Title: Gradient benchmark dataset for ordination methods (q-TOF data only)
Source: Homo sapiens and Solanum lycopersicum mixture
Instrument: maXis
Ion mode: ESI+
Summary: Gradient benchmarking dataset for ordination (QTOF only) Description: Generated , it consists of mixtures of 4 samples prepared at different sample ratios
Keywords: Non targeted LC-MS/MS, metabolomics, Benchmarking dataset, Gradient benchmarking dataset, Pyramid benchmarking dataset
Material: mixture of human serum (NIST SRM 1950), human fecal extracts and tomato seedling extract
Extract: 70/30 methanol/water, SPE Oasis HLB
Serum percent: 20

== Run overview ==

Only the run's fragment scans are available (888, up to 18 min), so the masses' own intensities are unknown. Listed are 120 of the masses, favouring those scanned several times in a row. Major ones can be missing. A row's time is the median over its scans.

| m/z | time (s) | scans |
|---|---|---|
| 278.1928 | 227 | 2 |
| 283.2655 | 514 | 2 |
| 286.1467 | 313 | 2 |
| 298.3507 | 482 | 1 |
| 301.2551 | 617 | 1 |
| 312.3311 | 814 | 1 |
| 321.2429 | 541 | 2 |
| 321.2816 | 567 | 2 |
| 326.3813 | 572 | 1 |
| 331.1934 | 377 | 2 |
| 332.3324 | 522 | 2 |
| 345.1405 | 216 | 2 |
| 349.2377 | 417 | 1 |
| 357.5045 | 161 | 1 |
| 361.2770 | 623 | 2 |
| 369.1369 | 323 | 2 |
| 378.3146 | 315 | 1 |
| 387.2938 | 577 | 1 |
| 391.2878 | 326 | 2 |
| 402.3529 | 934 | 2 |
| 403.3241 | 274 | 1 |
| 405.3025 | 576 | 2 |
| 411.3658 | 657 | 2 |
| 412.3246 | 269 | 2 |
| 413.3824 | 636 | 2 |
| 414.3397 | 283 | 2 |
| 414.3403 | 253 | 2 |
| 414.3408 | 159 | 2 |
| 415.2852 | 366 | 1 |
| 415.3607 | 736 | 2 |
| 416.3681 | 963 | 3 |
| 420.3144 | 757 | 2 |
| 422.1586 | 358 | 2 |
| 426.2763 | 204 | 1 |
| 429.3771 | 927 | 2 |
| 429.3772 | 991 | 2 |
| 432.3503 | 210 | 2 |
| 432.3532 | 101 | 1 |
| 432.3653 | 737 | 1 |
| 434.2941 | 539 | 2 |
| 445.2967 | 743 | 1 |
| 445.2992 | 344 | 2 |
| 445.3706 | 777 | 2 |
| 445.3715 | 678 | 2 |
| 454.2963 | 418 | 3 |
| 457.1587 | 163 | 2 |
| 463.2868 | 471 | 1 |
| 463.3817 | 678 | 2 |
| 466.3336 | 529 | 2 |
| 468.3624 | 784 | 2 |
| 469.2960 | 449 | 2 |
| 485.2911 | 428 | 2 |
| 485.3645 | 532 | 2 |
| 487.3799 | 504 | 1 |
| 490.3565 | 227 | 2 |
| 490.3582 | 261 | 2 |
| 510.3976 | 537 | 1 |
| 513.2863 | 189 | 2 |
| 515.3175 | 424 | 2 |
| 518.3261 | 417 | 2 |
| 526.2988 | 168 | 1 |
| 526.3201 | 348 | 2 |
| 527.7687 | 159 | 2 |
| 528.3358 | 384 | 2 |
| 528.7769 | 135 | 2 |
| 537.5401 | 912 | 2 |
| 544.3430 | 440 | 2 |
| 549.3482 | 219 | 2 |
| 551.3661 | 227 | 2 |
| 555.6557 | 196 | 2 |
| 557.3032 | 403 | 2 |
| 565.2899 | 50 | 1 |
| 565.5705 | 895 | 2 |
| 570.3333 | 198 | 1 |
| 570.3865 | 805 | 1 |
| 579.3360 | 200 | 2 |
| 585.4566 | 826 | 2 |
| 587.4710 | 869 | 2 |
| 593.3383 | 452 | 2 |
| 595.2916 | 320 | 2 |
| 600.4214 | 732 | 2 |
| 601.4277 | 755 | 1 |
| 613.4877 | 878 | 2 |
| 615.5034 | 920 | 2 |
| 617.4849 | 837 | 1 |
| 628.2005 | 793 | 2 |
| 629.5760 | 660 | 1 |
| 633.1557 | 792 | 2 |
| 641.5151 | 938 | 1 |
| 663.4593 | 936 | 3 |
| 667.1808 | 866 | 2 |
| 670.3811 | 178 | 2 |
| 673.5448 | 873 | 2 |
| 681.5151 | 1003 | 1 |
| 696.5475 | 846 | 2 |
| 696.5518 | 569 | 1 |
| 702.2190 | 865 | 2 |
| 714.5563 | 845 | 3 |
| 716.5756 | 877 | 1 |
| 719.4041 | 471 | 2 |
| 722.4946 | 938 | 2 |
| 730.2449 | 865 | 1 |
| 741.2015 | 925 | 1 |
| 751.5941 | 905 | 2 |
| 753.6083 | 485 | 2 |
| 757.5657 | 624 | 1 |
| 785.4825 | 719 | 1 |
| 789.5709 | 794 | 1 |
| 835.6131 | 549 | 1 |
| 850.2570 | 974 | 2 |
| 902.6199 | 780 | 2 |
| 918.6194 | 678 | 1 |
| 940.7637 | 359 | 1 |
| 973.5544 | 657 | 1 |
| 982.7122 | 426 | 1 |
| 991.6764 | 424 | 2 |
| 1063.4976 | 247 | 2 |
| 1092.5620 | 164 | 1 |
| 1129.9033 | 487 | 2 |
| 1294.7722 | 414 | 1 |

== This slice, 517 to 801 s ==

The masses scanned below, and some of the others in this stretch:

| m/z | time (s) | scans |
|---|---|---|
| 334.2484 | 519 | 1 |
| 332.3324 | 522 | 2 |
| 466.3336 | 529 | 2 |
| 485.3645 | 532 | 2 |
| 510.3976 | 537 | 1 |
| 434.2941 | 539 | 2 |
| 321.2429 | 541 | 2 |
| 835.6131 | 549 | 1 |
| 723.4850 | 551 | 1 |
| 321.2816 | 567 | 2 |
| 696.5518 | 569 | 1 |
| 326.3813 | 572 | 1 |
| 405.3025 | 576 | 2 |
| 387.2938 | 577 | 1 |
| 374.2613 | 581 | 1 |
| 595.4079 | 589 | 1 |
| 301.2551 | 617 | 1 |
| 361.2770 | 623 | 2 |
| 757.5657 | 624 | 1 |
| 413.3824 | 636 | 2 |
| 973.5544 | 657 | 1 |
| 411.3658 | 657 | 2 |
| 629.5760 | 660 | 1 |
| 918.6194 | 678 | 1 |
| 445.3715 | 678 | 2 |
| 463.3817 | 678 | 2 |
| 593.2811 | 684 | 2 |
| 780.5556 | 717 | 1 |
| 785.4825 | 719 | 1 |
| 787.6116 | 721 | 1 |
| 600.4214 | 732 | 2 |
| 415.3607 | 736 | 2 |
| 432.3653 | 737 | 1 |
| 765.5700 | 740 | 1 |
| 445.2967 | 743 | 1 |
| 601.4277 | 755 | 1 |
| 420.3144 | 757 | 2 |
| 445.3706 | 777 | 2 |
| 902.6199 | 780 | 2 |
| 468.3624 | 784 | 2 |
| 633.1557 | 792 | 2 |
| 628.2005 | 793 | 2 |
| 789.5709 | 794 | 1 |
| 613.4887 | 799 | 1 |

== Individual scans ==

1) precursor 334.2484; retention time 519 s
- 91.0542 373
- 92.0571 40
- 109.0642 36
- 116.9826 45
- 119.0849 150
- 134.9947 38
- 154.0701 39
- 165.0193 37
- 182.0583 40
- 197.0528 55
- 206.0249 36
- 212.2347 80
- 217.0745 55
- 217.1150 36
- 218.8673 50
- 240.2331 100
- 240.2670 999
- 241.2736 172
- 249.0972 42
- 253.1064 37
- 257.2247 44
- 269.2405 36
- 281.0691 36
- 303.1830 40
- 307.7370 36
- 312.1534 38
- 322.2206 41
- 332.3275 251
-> Low-mass fragments fit 119.0849 C9H11+, 91.0542 C7H7+. Commonly read as 91.0542 (benzyl or tropylium), though other structures fit.

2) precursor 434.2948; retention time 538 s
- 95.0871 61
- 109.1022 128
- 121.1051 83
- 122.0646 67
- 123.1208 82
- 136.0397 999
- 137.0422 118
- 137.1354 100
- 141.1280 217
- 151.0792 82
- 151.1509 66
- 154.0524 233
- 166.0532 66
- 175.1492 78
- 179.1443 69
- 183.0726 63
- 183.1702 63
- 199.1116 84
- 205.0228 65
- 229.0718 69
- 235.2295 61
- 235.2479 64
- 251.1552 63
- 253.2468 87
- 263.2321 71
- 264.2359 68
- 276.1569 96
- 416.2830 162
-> Assigned product ions: 199.1116 C14H15O+, 141.1280 C9H17O+. Best ion formula, uncertain: C25H40NO5+.

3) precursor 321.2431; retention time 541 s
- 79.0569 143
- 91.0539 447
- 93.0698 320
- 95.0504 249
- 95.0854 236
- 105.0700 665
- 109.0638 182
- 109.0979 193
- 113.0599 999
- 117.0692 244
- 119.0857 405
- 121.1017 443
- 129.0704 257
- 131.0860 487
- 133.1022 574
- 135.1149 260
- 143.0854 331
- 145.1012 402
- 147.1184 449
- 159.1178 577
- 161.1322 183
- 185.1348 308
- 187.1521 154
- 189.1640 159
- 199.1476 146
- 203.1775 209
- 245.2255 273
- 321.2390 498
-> Best ion formula, uncertain: C18H34NaO3+. A better scan would help confirm this.

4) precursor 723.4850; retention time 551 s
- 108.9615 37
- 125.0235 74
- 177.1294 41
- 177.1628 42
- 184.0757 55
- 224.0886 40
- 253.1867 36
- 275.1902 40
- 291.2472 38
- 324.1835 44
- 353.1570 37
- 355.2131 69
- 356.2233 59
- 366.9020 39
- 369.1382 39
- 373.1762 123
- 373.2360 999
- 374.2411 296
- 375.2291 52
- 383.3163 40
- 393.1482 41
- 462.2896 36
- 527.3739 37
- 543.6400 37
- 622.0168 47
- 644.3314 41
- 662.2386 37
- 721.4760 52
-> Candidate ion formulas, none certain: C39H67N2O10+, score 0.20. Low-mass fragments fit 125.0235 C6H5O3+.

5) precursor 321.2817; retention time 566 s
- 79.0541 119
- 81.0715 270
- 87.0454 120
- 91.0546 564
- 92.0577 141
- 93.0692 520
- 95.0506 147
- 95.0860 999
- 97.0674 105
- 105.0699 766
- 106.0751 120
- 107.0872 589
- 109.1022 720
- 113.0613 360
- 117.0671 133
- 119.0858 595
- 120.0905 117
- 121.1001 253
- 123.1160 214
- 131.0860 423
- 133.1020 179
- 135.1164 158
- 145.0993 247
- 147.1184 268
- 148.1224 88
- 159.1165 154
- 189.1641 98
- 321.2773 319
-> Ion C21H37O2+, likely [M+H]+ of C21H36O2; structure open. A better scan would help confirm this.
Possible structures for C21H36O2 [M+H]+ (probability): pregnanediol, CC(O)C1CCC2C3CCC4CC(O)CCC4(C)C3CCC12C 24%; COC1CCC2(C)C(CCC3C2CCC2(C)C3CCC2(C)O)C1 11%; bolasterone m, CC1CC2CC(O)CCC2(C)C2CCC3(C)C(CCC3(C)O)C12 10%; CC1CC2C(CCC3(C)C2CCC3(C)O)C2(C)CCC(O)CC12 6%; not listed 49%

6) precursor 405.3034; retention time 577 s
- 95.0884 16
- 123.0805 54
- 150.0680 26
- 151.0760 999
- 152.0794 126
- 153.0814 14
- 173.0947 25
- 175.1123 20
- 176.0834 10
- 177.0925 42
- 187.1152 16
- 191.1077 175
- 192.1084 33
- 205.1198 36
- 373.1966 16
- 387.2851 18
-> Likely 11'-Carboxy-gamma-chromanol, Cc1c(O)cc2c(c1C)OC(C)(CCCC(C)CCCC(C)CCC(=O)O)CC2 or a close isomer (C25H40O4, [M+H]+). Likely class: Prenol lipids.

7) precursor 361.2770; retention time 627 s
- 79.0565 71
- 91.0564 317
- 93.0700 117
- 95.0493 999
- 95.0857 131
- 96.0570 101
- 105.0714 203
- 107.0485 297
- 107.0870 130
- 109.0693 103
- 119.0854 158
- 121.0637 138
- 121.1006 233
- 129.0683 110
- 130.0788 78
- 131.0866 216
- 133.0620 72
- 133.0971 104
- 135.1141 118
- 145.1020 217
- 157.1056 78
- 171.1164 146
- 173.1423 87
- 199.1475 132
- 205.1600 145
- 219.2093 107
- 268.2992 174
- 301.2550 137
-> Ion formula C23H37O3+; adduct and structure open. A better scan would help confirm this.

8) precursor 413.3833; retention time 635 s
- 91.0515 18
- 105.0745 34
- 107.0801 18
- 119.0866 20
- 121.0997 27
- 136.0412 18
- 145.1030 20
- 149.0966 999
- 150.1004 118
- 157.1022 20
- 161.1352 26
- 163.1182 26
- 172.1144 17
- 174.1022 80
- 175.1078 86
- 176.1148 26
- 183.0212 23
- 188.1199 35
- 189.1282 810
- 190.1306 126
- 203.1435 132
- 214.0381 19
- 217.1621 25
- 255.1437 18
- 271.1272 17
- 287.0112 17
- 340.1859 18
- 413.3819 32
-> Likely alpha-Tocopherol, Cc1c(C)c2c(c(C)c1O)CCC(C)(CCCC(C)CCCC(C)CCCC(C)C)O2 or a close isomer (C29H50O2, [M+H-H2O]+). A better scan would help confirm this.

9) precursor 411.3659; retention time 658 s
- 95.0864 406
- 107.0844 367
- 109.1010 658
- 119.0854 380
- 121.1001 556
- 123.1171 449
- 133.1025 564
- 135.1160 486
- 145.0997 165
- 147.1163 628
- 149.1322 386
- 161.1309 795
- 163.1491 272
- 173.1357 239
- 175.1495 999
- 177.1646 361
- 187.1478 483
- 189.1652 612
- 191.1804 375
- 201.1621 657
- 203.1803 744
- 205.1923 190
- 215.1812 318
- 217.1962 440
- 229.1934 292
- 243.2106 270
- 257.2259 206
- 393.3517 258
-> Ion formula C29H47O+; adduct and structure open. A better scan would help confirm this.

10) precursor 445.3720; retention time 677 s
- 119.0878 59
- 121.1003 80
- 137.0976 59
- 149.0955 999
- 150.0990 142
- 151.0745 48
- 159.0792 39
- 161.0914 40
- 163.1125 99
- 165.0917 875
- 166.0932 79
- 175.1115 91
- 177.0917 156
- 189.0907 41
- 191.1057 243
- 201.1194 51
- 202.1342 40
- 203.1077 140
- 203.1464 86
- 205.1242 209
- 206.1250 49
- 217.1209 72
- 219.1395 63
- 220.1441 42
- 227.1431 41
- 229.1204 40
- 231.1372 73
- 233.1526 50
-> Ion formula C29H49O3+; adduct and structure open. A better scan would help confirm this.

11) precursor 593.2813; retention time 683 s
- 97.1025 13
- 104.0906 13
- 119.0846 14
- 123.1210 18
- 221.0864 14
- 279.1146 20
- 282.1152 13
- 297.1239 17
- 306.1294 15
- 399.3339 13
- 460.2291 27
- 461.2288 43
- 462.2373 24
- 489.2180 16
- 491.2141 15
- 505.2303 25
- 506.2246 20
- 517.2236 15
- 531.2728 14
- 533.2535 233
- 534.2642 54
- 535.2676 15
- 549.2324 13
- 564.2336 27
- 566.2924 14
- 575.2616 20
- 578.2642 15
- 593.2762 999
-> Fragment formulas: 533.2535 C33H33N4O3+, 462.2373 C27H32N3O4+. Best ion formula, uncertain: C35H37N4O5+.

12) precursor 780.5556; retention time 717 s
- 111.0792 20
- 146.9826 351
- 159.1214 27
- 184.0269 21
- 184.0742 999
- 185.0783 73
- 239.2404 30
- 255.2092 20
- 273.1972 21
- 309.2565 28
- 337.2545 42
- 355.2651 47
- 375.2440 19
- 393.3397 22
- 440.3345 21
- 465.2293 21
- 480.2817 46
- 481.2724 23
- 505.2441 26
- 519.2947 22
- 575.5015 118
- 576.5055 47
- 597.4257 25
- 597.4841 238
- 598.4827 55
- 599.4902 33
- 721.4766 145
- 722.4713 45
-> Best ion formula, uncertain: C42H80NNaO8P+. Likely class: Glycerophospholipids.

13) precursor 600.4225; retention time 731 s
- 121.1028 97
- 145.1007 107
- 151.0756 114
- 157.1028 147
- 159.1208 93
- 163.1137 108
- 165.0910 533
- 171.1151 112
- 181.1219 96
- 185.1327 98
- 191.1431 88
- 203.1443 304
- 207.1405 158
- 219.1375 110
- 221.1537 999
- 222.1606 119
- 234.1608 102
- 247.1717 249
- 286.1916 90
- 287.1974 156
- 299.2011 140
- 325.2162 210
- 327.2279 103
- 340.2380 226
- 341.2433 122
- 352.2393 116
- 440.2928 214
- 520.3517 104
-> Low-mass fragments fit 151.0756 C9H11O2+, 145.1007 C11H13+.

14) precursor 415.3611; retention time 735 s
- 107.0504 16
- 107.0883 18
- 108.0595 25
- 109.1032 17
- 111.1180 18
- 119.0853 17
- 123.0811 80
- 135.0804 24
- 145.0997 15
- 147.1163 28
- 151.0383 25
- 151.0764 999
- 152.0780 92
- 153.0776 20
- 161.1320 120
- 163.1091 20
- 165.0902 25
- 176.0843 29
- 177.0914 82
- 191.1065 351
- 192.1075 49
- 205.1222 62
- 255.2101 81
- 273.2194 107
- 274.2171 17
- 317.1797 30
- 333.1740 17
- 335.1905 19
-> Ion formula C28H47O2+; adduct and structure open. A better scan would help confirm this.
Possible structures for C28H46O2 [M+H]+ (probability): CC(C)=CCCC(C)CCCC(C)CCCC1(C)CCc2cc(O)c(C)c(C)c2O1 14%; CC(C)=CCCC(C)CCCC(C)CCCC1(C)CCc2c(C)c(O)cc(C)c2O1 6%; not listed 80%

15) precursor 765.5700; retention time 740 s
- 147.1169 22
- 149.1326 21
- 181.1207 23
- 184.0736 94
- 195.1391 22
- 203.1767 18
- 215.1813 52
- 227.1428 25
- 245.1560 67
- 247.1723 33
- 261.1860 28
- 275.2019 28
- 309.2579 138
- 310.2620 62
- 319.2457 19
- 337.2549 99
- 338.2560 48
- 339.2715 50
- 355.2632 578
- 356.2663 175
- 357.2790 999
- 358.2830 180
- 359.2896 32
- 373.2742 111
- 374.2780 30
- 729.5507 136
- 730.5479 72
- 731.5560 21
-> Ion C48H77O7+, likely [M+H]+ of C48H76O7; structure open. A better scan would help confirm this.
Possible structures for C48H76O7 [M+H]+ (probability): CC(CCC(=O)OC1CCC2(C)C(CCC3C2CC(O)C2(C)C(C(C)CCC(=O)O)CCC32)C1)C1CCC2C3CCC4CC(O)CCC4(C)C3CC(=O)C12C 11%; CC(CCC(=O)OC1CCC2(C)C(C1)CC(O)C1C2CCC2(C)C(C(C)CCC(=O)O)CCC12)C1CCC2C3C(=O)CC4CC(O)CCC4(C)C3CCC12C 6%; not listed 83%

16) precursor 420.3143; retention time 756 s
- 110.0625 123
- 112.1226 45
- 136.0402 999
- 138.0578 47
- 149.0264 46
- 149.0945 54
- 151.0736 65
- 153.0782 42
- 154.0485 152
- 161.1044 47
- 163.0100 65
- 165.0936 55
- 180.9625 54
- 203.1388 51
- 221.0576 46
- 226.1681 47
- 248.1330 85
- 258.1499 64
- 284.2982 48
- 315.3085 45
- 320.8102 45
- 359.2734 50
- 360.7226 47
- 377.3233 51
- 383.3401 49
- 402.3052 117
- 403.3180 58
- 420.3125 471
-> Ion C25H42NO4+, likely [M+H]+ of C25H41NO4; structure open. Likely class: Benzene and substituted derivatives.

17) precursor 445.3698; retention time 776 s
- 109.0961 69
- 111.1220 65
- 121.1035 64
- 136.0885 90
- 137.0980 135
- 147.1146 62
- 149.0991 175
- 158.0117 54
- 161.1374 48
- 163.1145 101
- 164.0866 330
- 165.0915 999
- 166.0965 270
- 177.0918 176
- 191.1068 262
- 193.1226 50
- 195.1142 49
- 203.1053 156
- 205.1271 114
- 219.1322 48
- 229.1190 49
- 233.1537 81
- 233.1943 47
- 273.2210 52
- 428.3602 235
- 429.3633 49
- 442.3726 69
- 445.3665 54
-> Peaks explained: 191.1068 C12H15O2+, 177.0918 C11H13O2+, 165.0915 C10H13O2+. Best ion formula, uncertain: C29H49O3+.

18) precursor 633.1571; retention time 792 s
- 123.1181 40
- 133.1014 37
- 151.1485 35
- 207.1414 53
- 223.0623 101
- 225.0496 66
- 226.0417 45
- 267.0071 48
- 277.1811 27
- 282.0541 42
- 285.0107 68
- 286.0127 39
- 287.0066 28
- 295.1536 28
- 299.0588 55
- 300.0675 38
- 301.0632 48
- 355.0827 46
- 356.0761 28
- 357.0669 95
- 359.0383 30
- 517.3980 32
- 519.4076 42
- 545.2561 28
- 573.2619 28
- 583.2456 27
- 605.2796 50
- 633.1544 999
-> Low-mass fragments fit 151.1485 C11H19+, 133.1014 C10H13+.

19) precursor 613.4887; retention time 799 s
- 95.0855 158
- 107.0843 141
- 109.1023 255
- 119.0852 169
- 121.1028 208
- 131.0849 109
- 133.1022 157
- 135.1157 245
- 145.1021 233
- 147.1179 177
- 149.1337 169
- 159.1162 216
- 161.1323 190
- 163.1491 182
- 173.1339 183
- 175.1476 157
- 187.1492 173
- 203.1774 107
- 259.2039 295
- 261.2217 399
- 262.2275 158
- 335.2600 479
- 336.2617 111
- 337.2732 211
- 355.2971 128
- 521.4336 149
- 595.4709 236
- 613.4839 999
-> Ion formula C39H65O5+; adduct and structure open. A better scan would help confirm this.

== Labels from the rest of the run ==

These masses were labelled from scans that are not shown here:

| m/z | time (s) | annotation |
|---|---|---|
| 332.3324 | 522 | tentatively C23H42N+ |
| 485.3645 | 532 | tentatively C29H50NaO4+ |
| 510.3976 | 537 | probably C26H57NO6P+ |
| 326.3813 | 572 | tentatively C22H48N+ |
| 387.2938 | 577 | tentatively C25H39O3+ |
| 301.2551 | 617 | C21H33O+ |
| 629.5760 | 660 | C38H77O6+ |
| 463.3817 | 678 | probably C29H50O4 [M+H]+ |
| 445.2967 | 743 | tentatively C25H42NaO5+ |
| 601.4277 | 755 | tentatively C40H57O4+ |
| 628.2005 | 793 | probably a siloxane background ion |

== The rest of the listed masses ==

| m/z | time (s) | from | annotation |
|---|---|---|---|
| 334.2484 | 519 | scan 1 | unknown |
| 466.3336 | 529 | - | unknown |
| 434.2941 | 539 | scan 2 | tentatively C25H40NO5+ |
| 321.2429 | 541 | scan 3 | tentatively C18H34NaO3+ |
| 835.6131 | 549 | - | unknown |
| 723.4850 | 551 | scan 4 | unknown |
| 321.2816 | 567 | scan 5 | probably C21H36O2 [M+H]+ |
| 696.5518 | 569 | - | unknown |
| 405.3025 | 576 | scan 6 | likely 11'-Carboxy-gamma-chromanol or an isomer, C25H40O4 [M+H]+ |
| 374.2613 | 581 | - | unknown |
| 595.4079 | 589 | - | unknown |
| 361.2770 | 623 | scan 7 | probably C23H37O3+ |
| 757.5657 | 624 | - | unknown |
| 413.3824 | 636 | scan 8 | likely alpha-Tocopherol or an isomer, C29H50O2 [M+H-H2O]+ |
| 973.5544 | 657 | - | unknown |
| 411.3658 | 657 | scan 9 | probably C29H47O+ |
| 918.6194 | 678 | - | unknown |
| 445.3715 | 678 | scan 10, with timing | probably [M+H-H2O]+ of the molecule that gives 463.3817 (C29H50O4) |
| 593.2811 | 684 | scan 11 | tentatively C35H37N4O5+ |
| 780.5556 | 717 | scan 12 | tentatively C42H80NNaO8P+ |
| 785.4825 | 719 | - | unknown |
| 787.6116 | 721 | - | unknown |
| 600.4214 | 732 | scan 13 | unknown |
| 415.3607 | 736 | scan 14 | probably C28H47O2+ |
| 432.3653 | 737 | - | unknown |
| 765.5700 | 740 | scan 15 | probably C48H76O7 [M+H]+ |
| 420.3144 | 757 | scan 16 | probably C25H41NO4 [M+H]+ |
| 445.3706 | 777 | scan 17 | tentatively C29H49O3+ |
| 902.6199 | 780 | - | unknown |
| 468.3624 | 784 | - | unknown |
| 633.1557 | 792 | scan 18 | unknown |
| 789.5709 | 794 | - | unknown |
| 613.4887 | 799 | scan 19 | probably C39H65O5+ |

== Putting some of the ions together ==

- At 678 s, 2 masses probably come from one molecule, C29H50O4: 463.3817 [M+H]+ and 445.3715 [M+H-H2O]+.